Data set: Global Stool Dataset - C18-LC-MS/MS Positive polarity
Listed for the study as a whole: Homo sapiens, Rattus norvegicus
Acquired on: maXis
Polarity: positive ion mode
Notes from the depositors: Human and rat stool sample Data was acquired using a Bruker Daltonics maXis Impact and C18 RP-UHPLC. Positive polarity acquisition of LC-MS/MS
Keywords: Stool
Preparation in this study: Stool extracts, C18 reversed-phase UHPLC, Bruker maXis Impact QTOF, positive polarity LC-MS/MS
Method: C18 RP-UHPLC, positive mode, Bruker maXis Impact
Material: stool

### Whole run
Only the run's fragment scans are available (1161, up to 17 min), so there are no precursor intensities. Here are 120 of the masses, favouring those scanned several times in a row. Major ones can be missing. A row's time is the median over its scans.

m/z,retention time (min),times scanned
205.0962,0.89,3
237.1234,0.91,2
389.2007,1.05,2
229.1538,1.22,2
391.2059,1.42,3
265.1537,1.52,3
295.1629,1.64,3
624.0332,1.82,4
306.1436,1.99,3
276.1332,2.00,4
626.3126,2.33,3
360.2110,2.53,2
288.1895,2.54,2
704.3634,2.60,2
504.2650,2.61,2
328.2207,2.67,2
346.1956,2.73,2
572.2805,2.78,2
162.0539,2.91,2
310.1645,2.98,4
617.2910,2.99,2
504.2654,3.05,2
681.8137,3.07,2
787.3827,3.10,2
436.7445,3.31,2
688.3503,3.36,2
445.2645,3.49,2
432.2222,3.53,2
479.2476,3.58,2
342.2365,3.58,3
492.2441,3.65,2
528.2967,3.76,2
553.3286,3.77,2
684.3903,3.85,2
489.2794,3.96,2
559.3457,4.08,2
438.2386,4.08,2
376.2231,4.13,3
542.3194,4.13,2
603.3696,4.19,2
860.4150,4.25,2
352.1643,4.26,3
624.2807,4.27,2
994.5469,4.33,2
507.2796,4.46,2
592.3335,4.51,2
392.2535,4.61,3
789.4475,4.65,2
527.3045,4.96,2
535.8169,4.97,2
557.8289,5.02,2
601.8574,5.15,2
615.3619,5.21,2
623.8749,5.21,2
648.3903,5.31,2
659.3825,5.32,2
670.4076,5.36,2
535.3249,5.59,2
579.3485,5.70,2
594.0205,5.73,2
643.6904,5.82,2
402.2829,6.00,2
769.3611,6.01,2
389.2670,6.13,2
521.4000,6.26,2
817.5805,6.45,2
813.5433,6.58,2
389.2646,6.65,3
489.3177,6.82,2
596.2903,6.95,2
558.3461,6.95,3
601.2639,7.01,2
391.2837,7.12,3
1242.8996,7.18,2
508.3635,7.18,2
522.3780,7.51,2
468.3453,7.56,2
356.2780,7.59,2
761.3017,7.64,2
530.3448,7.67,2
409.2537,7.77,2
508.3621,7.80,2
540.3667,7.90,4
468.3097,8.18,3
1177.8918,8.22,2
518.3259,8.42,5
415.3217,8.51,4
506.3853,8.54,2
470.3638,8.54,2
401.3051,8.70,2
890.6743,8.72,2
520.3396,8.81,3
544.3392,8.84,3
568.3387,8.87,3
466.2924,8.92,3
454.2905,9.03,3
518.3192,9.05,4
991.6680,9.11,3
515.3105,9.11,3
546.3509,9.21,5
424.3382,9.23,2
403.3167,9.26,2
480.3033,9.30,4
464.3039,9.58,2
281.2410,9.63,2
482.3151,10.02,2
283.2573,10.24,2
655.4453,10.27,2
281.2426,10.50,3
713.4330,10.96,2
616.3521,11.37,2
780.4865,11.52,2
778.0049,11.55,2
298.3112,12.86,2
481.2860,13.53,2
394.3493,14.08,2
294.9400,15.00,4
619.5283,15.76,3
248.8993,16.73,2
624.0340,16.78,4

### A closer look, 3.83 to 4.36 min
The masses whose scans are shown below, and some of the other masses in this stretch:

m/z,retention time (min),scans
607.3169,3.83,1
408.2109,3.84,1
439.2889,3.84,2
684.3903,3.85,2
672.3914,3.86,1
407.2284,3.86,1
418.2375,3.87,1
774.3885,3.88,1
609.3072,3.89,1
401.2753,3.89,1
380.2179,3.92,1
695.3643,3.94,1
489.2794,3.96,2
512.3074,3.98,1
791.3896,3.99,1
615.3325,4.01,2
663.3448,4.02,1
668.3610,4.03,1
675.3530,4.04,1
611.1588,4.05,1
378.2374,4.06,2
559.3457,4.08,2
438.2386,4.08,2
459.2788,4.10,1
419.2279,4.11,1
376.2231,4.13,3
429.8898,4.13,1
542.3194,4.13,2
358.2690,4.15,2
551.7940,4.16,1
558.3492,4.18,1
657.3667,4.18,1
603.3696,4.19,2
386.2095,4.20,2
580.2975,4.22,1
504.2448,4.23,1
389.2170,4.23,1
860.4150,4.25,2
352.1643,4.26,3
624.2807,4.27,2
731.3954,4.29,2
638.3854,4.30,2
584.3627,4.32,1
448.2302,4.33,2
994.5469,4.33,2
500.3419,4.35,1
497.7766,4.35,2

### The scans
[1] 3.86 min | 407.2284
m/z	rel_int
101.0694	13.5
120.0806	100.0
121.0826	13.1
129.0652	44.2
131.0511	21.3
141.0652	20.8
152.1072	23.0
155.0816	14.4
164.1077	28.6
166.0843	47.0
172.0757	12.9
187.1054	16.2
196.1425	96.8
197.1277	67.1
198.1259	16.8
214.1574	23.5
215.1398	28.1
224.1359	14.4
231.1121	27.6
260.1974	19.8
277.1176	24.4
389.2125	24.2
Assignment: Ion formula probably C20H31N4O5+. Estimated probability 0.59.
Ranked candidates for C20H30N4O5 [M+H]+:
  0.23 Gln-Leu-Phe, CC(C)CC(NC(=O)C(N)CCC(N)=O)C(=O)NC(Cc1ccccc1)C(=O)O
  0.11 Gln-Ile-Phe, CCC(C)C(NC(=O)C(N)CCC(N)=O)C(=O)NC(Cc1ccccc1)C(=O)O
  0.05 Phe-Gln-Leu, CC(C)CC(NC(=O)C(CCC(N)=O)NC(=O)C(N)Cc1ccccc1)C(=O)O
  0.61 none of these
Peak formulas, by exact mass:
  389.2125: C20H29N4O4+ (H2O lost)
  277.1176: C14H17N2O4+
  231.1121: C13H15N2O2+
  214.1574: C15H20N+
  198.1259: C14H16N+
  197.1277: C10H17N2O2+
  196.1425: C10H18N3O+
  187.1054: C8H15N2O3+
  172.0757: C11H10NO+
  164.1077: C10H14NO+
  155.0816: C7H11N2O2+
  152.1072: C9H14NO+
  141.0652: C6H9N2O2+
  129.0652: C5H9N2O2+
  120.0806: C8H10N+
  101.0694: C4H9N2O+

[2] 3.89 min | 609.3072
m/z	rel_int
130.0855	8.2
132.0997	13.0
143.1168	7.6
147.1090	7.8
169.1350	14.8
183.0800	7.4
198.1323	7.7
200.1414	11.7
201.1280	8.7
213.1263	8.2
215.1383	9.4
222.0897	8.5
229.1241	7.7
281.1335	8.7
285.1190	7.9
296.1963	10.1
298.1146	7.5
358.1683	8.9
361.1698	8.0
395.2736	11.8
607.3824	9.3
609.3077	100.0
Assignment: Ion formula probably C26H50NaO14+. This ion alone may not settle the call.

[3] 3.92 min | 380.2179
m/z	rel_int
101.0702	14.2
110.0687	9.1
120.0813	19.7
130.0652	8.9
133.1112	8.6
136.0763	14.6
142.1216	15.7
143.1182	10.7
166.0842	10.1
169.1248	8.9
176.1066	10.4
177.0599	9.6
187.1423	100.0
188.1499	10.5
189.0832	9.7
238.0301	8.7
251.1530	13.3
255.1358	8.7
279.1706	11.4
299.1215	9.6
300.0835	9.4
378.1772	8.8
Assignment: [M+H]+ of C19H29N3O5; a weak lead is Thr-Leu-Phe, CC(C)CC(NC(=O)C(N)C(C)O)C(=O)NC(Cc1ccccc1)C(=O)O or something close to it. A better scan would help confirm this. Estimated probability 0.52.
Ranked candidates for C19H29N3O5 [M+H]+:
  0.09 Thr-Leu-Phe, CC(C)CC(NC(=O)C(N)C(C)O)C(=O)NC(Cc1ccccc1)C(=O)O
  0.05 Thr-Phe-Leu, CC(C)CC(NC(=O)C(Cc1ccccc1)NC(=O)C(N)C(C)O)C(=O)O
  0.04 Thr-Phe-Ile, CCC(C)C(NC(=O)C(Cc1ccccc1)NC(=O)C(N)C(C)O)C(=O)O
  0.04 Thr-Ile-Phe, CCC(C)C(NC(=O)C(N)C(C)O)C(=O)NC(Cc1ccccc1)C(=O)O
  0.78 none of these
Peak formulas, by exact mass:
  279.1706: C15H23N2O3+
  255.1358: C17H19O2+
  251.1530: C17H19N2+
  187.1423: C9H19N2O2+
  176.1066: C11H14NO+
  166.0842: C9H12NO2+
  143.1182: C7H15N2O+
  142.1216: C8H16NO+
  136.0763: C8H10NO+
  130.0652: C9H8N+
  120.0813: C8H10N+
  101.0702: C4H9N2O+

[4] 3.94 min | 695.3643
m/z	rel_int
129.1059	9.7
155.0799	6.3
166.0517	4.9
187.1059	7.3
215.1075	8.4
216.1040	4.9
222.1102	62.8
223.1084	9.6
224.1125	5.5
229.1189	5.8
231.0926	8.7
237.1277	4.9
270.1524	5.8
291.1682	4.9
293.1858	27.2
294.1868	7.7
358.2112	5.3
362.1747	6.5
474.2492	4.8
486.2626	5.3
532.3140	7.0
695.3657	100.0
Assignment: Ion formula probably C37H51N4O9+. A better scan would help confirm this. Estimated probability 0.72.
Ranked candidates for C37H50N4O9 [M+H]+:
  0.17 NCCCN(CCCCN(CCCNC(=O)CCc1ccc(O)c(O)c1)C(=O)CCc1ccc(O)c(O)c1)C(=O)CCc1ccc(O)c(O)c1
  0.07 O=C(CCc1ccc(O)c(O)c1)NCCCNCCCCN(CCCNC(=O)CCc1ccc(O)c(O)c1)C(=O)CCc1ccc(O)c(O)c1 (in silico)
  0.76 none of these
Peak formulas, by exact mass:
  695.3657: C37H51N4O9+ precursor
  532.3140: C32H42N3O4+
  474.2492: C26H36NO7+
  362.1747: C23H24NO3+
  270.1524: C10H24NO7+
  237.1277: C17H17O+
  215.1075: C14H15O2+
  187.1059: C8H15N2O3+
  155.0799: C7H11N2O2+

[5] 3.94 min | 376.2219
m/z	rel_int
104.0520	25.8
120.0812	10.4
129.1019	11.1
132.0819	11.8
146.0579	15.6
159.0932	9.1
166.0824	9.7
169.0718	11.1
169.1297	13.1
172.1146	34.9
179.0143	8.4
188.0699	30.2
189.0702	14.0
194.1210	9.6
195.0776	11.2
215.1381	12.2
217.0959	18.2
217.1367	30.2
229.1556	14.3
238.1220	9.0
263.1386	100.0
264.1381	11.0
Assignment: Ion formula probably C20H30N3O4+. This spectrum alone may not be enough to confirm it. Estimated probability 0.65.
Peak formulas, by exact mass:
  264.1381: C18H18NO+
  263.1386: C14H19N2O3+
  217.0959: C12H13N2O2+
  215.1381: C10H19N2O3+
  189.0702: C15H9+
  188.0699: C11H10NO2+
  166.0824: C4H12N3O4+
  146.0579: C9H8NO+
  132.0819: C9H10N+
  129.1019: C6H13N2O+
  120.0812: C8H10N+

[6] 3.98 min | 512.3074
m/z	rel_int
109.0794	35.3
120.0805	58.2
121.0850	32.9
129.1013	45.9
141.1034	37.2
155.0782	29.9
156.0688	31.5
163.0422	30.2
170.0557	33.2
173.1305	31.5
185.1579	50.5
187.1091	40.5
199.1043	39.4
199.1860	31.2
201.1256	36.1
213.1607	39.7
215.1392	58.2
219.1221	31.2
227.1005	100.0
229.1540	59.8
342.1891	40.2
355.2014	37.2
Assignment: Fragments with one fitting formula: 141.1034 C7H13N2O+, 121.0850 C5H13O3+. Formula: undetermined. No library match.

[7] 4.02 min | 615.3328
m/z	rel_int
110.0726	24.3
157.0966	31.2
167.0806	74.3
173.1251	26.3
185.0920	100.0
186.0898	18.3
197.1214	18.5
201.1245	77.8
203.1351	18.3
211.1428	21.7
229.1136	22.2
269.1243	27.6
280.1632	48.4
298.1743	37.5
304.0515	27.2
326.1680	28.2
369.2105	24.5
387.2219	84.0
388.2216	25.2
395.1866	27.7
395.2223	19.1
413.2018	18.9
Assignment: Likely formula C27H46N6O10 ([M+H]+, ion C27H47N6O10+). Estimated probability 0.91.
Peak formulas, by exact mass:
  298.1743: C14H24N3O4+
  229.1136: C5H17N4O6+
  211.1428: C11H19N2O2+
  197.1214: C5H17N4O4+
  186.0898: C12H12NO+
  185.0920: C8H13N2O3+
  167.0806: C8H11N2O2+
  157.0966: C7H13N2O2+

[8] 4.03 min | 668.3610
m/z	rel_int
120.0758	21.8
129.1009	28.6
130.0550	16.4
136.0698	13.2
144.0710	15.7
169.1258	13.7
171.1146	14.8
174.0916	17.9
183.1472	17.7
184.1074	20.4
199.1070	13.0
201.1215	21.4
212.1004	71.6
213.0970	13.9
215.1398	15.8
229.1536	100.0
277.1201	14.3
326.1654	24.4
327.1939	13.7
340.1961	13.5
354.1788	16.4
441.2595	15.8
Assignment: Likely formula C30H49N7O10 ([M+H]+, ion C30H50N7O10+). A better scan would help confirm this. Estimated probability 0.91.
Peak formulas, by exact mass:
  229.1536: C11H21N2O3+
  201.1215: C9H17N2O3+
  199.1070: C9H15N2O3+
  184.1074: C8H14N3O2+
  183.1472: C10H19N2O+
  174.0916: C11H12NO+
  171.1146: C13H15+
  129.1009: C6H13N2O+
  120.0758: C3H10N3O2+

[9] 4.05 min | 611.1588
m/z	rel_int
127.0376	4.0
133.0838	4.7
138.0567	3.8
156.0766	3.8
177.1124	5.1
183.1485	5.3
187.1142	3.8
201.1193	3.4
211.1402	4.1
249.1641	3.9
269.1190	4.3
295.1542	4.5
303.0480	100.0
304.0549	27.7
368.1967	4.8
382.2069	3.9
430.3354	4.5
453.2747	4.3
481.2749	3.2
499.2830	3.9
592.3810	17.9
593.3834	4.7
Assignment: Composition C27H31O16+; not identified further. Estimated probability 0.99.
Peak formulas, by exact mass:
  303.0480: C15H11O7+
  295.1542: C16H23O5+
  177.1124: C8H17O4+
  133.0838: C6H13O3+

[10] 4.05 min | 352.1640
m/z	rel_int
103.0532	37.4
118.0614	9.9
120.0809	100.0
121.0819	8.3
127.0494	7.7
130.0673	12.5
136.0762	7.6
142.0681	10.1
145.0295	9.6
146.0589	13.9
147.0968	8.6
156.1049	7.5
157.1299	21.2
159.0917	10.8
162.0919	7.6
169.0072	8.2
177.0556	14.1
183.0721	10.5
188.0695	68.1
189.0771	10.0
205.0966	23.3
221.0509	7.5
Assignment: [M+H]+ of C20H21N3O3; a weak lead is H-phe-trp-oh, NC(Cc1ccccc1)C(=O)NC(Cc1c[nH]c2ccccc12)C(=O)O or something close to it. Estimated probability 0.56.
Ranked candidates for C20H21N3O3 [M+H]+:
  0.47 H-phe-trp-oh, NC(Cc1ccccc1)C(=O)NC(Cc1c[nH]c2ccccc12)C(=O)O
  0.03 2-(2-anilinopropanoylamino)-3-(1H-indol-3-yl)propanoic acid, CC(Nc1ccccc1)C(=O)NC(Cc1c[nH]c2ccccc12)C(=O)O
  0.50 none of these
Peak formulas, by exact mass:
  205.0966: C11H13N2O2+
  188.0695: C11H10NO2+
  177.0556: C10H9O3+
  162.0919: C10H12NO+
  159.0917: C10H11N2+
  146.0589: C9H8NO+
  145.0295: C9H5O2+
  136.0762: C8H10NO+
  127.0494: C5H7N2O2+
  120.0809: C8H10N+
  118.0614: C3H8N3O2+
  103.0532: C8H7+

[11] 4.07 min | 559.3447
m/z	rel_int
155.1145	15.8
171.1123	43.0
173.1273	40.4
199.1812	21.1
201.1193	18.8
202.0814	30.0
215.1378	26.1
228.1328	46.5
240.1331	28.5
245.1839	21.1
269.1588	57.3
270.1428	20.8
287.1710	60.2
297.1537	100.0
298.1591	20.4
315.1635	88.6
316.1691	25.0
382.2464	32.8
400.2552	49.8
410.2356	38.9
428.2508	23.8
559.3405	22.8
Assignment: Likely formula C25H46N6O8 ([M+H]+, ion C25H47N6O8+). Estimated probability 0.93.
Peak formulas, by exact mass:
  559.3405: C25H47N6O8+ precursor
  410.2356: C19H32N5O5+
  270.1428: C12H20N3O4+
  245.1839: C12H25N2O3+
  240.1331: C11H18N3O3+
  228.1328: C10H18N3O3+
  215.1378: C10H19N2O3+
  202.0814: C7H12N3O4+
  199.1812: C11H23N2O+
  173.1273: C8H17N2O2+
  171.1123: C8H15N2O2+

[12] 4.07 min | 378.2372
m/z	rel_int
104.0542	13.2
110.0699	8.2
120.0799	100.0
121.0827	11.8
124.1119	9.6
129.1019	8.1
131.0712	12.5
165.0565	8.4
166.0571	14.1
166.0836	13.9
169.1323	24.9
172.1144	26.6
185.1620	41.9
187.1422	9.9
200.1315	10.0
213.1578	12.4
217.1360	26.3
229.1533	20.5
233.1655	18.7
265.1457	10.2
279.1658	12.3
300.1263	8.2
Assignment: Likely formula C20H31N3O4 ([M+H]+, ion C20H32N3O4+). A better scan would help confirm this. Estimated probability 0.82.
Ranked candidates for C20H31N3O4 [M+H]+:
  0.07 Val-Phe-Ile, CCC(C)C(NC(=O)C(Cc1ccccc1)NC(=O)C(N)C(C)C)C(=O)O
  0.03 Phe-Val-Ile, CCC(C)C(NC(=O)C(NC(=O)C(N)Cc1ccccc1)C(C)C)C(=O)O
  0.03 Val-Phe-Leu, CC(C)CC(NC(=O)C(Cc1ccccc1)NC(=O)C(N)C(C)C)C(=O)O
  0.87 none of these
Peak formulas, by exact mass:
  233.1655: C14H21N2O+
  229.1533: C11H21N2O3+
  213.1578: C11H21N2O2+
  187.1422: C9H19N2O2+
  169.1323: C9H17N2O+
  131.0712: C6H11O3+
  129.1019: C6H13N2O+
  124.1119: C8H14N+
  120.0799: C8H10N+
  110.0699: C5H8N3+

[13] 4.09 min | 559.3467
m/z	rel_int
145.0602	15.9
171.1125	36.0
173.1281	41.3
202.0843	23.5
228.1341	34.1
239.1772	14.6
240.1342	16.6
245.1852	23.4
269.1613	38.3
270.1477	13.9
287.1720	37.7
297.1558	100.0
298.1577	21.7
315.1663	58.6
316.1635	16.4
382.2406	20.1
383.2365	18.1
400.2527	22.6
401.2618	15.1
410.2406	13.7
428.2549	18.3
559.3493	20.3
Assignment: Likely formula C25H46N6O8 ([M+H]+, ion C25H47N6O8+). Estimated probability 0.93. Likely class: Carboxylic acids and derivatives.
Peak formulas, by exact mass:
  559.3493: C25H47N6O8+ precursor
  428.2549: C24H34N3O4+
  400.2527: C18H34N5O5+
  316.1635: C12H22N5O5+
  315.1663: C13H23N4O5+
  270.1477: C17H20NO2+
  245.1852: C12H25N2O3+
  240.1342: C11H18N3O3+
  239.1772: C18H23+
  228.1341: C10H18N3O3+
  202.0843: C12H12NO2+
  173.1281: C8H17N2O2+
  171.1125: C8H15N2O2+
  145.0602: C5H9N2O3+

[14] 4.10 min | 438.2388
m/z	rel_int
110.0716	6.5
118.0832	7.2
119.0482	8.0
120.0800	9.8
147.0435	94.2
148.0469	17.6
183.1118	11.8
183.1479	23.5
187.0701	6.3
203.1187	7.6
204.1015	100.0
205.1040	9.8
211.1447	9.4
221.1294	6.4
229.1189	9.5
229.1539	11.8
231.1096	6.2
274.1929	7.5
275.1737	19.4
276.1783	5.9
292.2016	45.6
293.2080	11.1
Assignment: Formula C25H31N3O4, ion [M+H]+. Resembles Dicoumaroyl Spermidine (O=C(C=Cc1ccc(O)cc1)NCCCCNCCCNC(=O)C=Cc1ccc(O)cc1) but not peak for peak; possibly an isomer.
Peak formulas, by exact mass:
  275.1737: C16H23N2O2+
  274.1929: C16H24N3O+
  204.1015: C12H14NO2+
  203.1187: C12H15N2O+
  147.0435: C9H7O2+
  119.0482: C8H7O+

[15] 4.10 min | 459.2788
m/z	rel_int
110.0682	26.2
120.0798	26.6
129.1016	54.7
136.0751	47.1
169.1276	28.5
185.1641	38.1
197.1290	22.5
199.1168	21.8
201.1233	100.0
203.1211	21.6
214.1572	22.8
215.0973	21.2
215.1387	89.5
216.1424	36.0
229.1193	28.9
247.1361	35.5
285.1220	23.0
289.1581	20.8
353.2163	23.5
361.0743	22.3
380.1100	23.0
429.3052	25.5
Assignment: Ion formula probably C21H39N4O7+. This spectrum alone may not be enough to confirm it. Estimated probability 0.57.
Peak formulas, by exact mass:
  353.2163: C17H29N4O4+
  215.1387: C10H19N2O3+
  215.0973: C4H15N4O6+
  214.1572: C15H20N+
  201.1233: C9H17N2O3+
  199.1168: C8H15N4O2+
  197.1290: C10H17N2O2+
  185.1641: C10H21N2O+
  136.0751: C8H10NO+
  129.1016: C6H13N2O+
  120.0798: C8H10N+

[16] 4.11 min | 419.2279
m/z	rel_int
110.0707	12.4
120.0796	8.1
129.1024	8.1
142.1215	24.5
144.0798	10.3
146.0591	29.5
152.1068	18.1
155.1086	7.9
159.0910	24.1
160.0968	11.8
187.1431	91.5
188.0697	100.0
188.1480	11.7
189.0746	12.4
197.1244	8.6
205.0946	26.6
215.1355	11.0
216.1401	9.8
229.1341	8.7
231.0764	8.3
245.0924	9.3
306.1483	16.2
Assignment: Likely formula C21H30N4O5 ([M+H]+, ion C21H31N4O5+). Estimated probability 0.94.
Ranked candidates for C21H30N4O5 [M+H]+:
  0.07 CCC(C)C(N)C(=O)NC(C(=O)NC(Cc1c[nH]c2ccccc12)C(=O)O)C(C)O
  0.04 CC(C)CC(N)C(=O)NC(C(=O)NC(Cc1c[nH]c2ccccc12)C(=O)O)C(C)O
  0.89 none of these
Peak formulas, by exact mass:
  306.1483: C20H20NO2+
  231.0764: C12H11N2O3+
  229.1341: C14H17N2O+
  205.0946: C11H13N2O2+
  197.1244: C5H17N4O4+
  188.0697: C11H10NO2+
  187.1431: C9H19N2O2+
  159.0910: C10H11N2+
  152.1068: C9H14NO+
  146.0591: C9H8NO+
  144.0798: C10H10N+
  142.1215: C8H16NO+
  129.1024: C6H13N2O+
  120.0796: C8H10N+
  110.0707: C5H8N3+

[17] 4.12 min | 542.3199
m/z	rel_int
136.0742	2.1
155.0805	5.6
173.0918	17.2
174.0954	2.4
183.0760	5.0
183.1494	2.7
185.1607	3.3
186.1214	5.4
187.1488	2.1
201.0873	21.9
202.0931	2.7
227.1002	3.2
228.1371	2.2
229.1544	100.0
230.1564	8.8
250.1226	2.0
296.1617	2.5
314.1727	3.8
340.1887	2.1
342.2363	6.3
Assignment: Likely formula C25H43N5O8 ([M+H]+, ion C25H44N5O8+). Estimated probability 0.95.
Peak formulas, by exact mass:
  229.1544: C11H21N2O3+
  201.0873: C8H13N2O4+
  186.1214: C8H16N3O2+
  183.0760: C8H11N2O3+
  173.0918: C7H13N2O3+
  155.0805: C7H11N2O2+

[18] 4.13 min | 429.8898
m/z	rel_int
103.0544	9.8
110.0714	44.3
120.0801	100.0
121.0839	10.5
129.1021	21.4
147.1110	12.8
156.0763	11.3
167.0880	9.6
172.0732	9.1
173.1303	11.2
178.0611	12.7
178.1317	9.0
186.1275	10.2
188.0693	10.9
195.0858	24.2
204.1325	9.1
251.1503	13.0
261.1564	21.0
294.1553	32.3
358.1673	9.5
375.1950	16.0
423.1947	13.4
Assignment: Fragments with one fitting formula: 147.1110 C6H15N2O2+, 103.0544 C8H7+. Formula: undetermined. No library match.

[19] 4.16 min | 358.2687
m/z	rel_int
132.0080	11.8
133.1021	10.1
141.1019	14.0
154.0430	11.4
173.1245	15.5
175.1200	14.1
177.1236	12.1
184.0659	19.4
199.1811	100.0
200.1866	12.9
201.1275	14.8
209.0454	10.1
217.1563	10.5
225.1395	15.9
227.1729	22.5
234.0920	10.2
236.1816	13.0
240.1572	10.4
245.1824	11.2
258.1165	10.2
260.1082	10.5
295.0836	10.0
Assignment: Composition C18H36N3O4+; not identified further. A better scan would help confirm this. Estimated probability 0.93.
Ranked candidates for C18H35N3O4 [M+H]+:
  0.28 Leu-leu-leu, CC(C)CC(N)C(=O)NC(CC(C)C)C(=O)NC(CC(C)C)C(=O)O
  0.13 Ile-Ile-Ile, CCC(C)C(N)C(=O)NC(C(=O)NC(C(=O)O)C(C)CC)C(C)CC
  0.09 Leu-Ile-Ile, CCC(C)C(NC(=O)C(NC(=O)C(N)CC(C)C)C(C)CC)C(=O)O
  0.05 Leu-Leu-Ile, CCC(C)C(NC(=O)C(CC(C)C)NC(=O)C(N)CC(C)C)C(=O)O
  0.03 Ile-Ile-Leu, CCC(C)C(N)C(=O)NC(C(=O)NC(CC(C)C)C(=O)O)C(C)CC
  0.42 none of these
Peak formulas, by exact mass:
  245.1824: C12H25N2O3+
  240.1572: C13H22NO3+
  227.1729: C12H23N2O2+
  217.1563: C15H21O+
  199.1811: C11H23N2O+
  177.1236: C7H17N2O3+
  141.1019: C7H13N2O+
  133.1021: C10H13+

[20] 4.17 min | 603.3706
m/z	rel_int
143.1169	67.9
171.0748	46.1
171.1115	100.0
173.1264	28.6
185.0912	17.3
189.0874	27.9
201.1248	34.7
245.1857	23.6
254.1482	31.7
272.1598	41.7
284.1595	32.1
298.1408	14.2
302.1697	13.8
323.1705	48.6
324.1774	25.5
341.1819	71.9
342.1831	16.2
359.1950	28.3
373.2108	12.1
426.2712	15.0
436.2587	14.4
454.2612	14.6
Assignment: Likely formula C27H50N6O9 ([M+H]+, ion C27H51N6O9+). Estimated probability 0.96.
Peak formulas, by exact mass:
  436.2587: C19H38N3O8+
  359.1950: C15H27N4O6+
  302.1697: C13H24N3O5+
  284.1595: C13H22N3O4+
  272.1598: C12H22N3O4+
  254.1482: C12H20N3O3+
  245.1857: C12H25N2O3+
  185.0912: C8H13N2O3+
  171.1115: C8H15N2O2+
  171.0748: C7H11N2O3+
  143.1169: C7H15N2O+

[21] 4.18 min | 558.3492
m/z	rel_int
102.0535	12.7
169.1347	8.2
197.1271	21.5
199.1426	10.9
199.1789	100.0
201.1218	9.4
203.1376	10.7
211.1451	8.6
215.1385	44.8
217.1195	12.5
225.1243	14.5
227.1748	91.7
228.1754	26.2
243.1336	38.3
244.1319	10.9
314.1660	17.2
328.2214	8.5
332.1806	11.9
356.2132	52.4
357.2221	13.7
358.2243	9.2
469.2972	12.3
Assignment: Ion formula probably C26H48N5O8+. Estimated probability 0.54.
Ranked candidates for C26H47N5O8 [M+H]+:
  0.07 CCC(C)C(N)C(=O)NC(C(=O)NC(CC(C)C)C(=O)NC(CCC(=O)O)C(=O)NC(C)C(=O)O)C(C)CC
  0.04 CC(C)CC(N)C(=O)NC(CC(C)C)C(=O)NC(CCC(=O)O)C(=O)NC(CC(C)C)C(=O)NC(C)C(=O)O (in silico)
  0.89 none of these
Peak formulas, by exact mass:
  469.2972: C23H41N4O6+ (C3H7NO2 lost)
  332.1806: C14H26N3O6+
  314.1660: C9H24N5O7+
  244.1319: C15H18NO2+
  243.1336: C11H19N2O4+
  227.1748: C12H23N2O2+
  215.1385: C10H19N2O3+
  203.1376: C9H19N2O3+
  201.1218: C9H17N2O3+
  199.1789: C11H23N2O+
  199.1426: C10H19N2O2+
  197.1271: C10H17N2O2+
  169.1347: C9H17N2O+
  102.0535: C4H8NO2+

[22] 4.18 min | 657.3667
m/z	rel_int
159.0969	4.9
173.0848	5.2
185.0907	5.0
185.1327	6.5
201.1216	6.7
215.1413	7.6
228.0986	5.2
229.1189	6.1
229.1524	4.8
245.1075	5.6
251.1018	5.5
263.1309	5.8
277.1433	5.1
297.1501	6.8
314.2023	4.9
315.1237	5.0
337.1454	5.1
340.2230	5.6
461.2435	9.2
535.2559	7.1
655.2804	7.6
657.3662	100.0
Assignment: Composition C28H58NaO15+; not identified further. This ion alone may not settle the call. Estimated probability 0.91.
Peak formulas, by exact mass:
  657.3662: C28H58NaO15+ precursor
  535.2559: C21H43O15+
  277.1433: C16H21O4+
  185.1327: C14H17+

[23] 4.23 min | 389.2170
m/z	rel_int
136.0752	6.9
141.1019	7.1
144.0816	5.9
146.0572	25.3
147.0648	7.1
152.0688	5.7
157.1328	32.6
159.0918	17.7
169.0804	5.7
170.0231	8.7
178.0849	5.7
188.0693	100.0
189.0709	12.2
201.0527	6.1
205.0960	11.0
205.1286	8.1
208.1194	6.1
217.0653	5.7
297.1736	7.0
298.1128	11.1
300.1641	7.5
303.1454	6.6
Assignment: [M+H]+ of C20H28N4O4; a weak lead is CC(C)CC(NC(=O)C(C)N)C(=O)NC(Cc1c[nH]c2ccccc12)C(=O)O or something close to it. Estimated probability 0.52.
Ranked candidates for C20H28N4O4 [M+H]+:
  0.30 CC(C)CC(NC(=O)C(C)N)C(=O)NC(Cc1c[nH]c2ccccc12)C(=O)O
  0.04 CCC(C)C(NC(=O)C(C)N)C(=O)NC(Cc1c[nH]c2ccccc12)C(=O)O
  0.66 none of these
Peak formulas, by exact mass:
  205.1286: C7H17N4O3+
  205.0960: C11H13N2O2+
  201.0527: C12H9O3+
  188.0693: C11H10NO2+
  178.0849: C10H12NO2+
  159.0918: C10H11N2+
  157.1328: C8H17N2O+
  144.0816: C10H10N+
  141.1019: C7H13N2O+
  136.0752: C8H10NO+

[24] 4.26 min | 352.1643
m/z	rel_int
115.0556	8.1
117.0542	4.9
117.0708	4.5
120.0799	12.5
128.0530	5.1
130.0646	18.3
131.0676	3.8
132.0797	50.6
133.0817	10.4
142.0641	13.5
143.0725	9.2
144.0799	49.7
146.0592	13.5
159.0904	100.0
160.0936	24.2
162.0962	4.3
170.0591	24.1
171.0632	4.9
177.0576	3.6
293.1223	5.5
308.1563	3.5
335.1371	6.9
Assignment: [M+H]+ of C20H21N3O3. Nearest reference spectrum Trp-Phe, NC(Cc1c[nH]c2ccccc12)C(=O)NC(Cc1ccccc1)C(=O)O; the fit is partial, so an isomer is as likely.
Peak formulas, by exact mass:
  335.1371: C20H19N2O3+ (NH3 lost)
  170.0591: C11H8NO+
  159.0904: C10H11N2+
  146.0592: C9H8NO+
  144.0799: C10H10N+
  142.0641: C10H8N+
  132.0797: C9H10N+
  130.0646: C9H8N+
  120.0799: C8H10N+

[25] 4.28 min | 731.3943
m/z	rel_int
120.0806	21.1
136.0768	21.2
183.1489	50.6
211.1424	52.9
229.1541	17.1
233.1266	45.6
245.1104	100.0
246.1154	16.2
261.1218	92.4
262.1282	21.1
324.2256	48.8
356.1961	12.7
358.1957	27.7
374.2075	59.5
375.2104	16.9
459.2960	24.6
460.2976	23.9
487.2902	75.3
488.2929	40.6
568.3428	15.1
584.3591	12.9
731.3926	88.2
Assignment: Fragments with one fitting formula: 120.0806 C8H10N+. Formula: undetermined. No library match.

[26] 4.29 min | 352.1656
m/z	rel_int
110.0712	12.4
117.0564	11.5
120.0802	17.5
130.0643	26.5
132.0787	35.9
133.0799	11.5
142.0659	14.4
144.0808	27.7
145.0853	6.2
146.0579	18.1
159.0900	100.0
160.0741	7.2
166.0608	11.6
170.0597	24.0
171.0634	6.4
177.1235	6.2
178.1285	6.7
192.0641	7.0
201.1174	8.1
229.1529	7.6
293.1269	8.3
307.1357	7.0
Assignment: Formula C20H21N3O3, ion [M+H]+. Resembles Trp-Phe (NC(Cc1c[nH]c2ccccc12)C(=O)NC(Cc1ccccc1)C(=O)O) but not peak for peak; possibly an isomer.
Peak formulas, by exact mass:
  170.0597: C11H8NO+
  159.0900: C10H11N2+
  146.0579: C9H8NO+
  144.0808: C10H10N+
  142.0659: C10H8N+
  132.0787: C9H10N+
  130.0643: C9H8N+
  120.0802: C8H10N+
  110.0712: C5H8N3+

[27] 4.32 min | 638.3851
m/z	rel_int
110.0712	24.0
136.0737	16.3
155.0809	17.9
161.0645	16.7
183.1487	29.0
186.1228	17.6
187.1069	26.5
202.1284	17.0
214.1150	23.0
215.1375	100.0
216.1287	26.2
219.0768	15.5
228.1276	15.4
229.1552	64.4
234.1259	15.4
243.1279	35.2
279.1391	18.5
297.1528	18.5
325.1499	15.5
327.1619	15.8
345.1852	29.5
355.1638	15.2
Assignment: Likely formula C30H51N7O8 ([M+H]+, ion C30H52N7O8+). A better scan would help confirm this. Estimated probability 0.86.
Peak formulas, by exact mass:
  243.1279: C6H19N4O6+
  234.1259: C17H16N+
  228.1276: C5H18N5O5+
  219.0768: C11H11N2O3+
  215.1375: C10H19N2O3+
  202.1284: C7H16N5O2+
  187.1069: C8H15N2O3+
  186.1228: C8H16N3O2+
  183.1487: C10H19N2O+
  155.0809: C7H11N2O2+
  110.0712: C5H8N3+

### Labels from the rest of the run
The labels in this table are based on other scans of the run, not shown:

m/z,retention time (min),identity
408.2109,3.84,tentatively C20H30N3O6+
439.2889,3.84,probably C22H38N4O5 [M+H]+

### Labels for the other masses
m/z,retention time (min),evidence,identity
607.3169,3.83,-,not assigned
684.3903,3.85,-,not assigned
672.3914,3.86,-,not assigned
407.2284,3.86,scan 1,tentatively C20H31N4O5+
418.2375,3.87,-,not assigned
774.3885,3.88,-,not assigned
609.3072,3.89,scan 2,tentatively C26H50NaO14+
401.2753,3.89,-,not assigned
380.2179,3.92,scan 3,"tentatively Thr-Leu-Phe or an isomer, C19H29N3O5 [M+H]+"
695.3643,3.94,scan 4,tentatively C37H51N4O9+
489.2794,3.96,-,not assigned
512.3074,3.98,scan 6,not assigned
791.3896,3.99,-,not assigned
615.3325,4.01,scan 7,probably C27H46N6O10 [M+H]+
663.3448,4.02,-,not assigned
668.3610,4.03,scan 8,probably C30H49N7O10 [M+H]+
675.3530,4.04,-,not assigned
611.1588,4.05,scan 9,C27H31O16+
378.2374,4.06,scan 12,probably C20H31N3O4 [M+H]+
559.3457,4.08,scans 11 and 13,probably C25H46N6O8 [M+H]+
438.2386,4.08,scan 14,"tentatively Dicoumaroyl Spermidine or an isomer, C25H31N3O4 [M+H]+"
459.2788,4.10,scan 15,tentatively C21H39N4O7+
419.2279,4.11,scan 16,probably C21H30N4O5 [M+H]+
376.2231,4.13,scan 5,tentatively C20H30N3O4+
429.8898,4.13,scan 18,not assigned
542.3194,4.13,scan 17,probably C25H43N5O8 [M+H]+
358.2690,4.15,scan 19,probably C18H36N3O4+
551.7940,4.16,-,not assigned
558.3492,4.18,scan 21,tentatively C26H48N5O8+
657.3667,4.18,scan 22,probably C28H58NaO15+
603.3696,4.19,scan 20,probably C27H50N6O9 [M+H]+
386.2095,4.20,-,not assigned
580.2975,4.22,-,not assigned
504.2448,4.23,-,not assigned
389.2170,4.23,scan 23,"tentatively CC(C)CC(NC(=O)C(C)N)C(=O)NC(Cc1c[nH]c2ccccc12)C(=O)O or an isomer, C20H28N4O4 [M+H]+"
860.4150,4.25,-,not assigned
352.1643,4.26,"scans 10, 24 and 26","tentatively H-phe-trp-oh or an isomer, C20H21N3O3 [M+H]+"
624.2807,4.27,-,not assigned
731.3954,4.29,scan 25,not assigned
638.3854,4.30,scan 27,probably C30H51N7O8 [M+H]+
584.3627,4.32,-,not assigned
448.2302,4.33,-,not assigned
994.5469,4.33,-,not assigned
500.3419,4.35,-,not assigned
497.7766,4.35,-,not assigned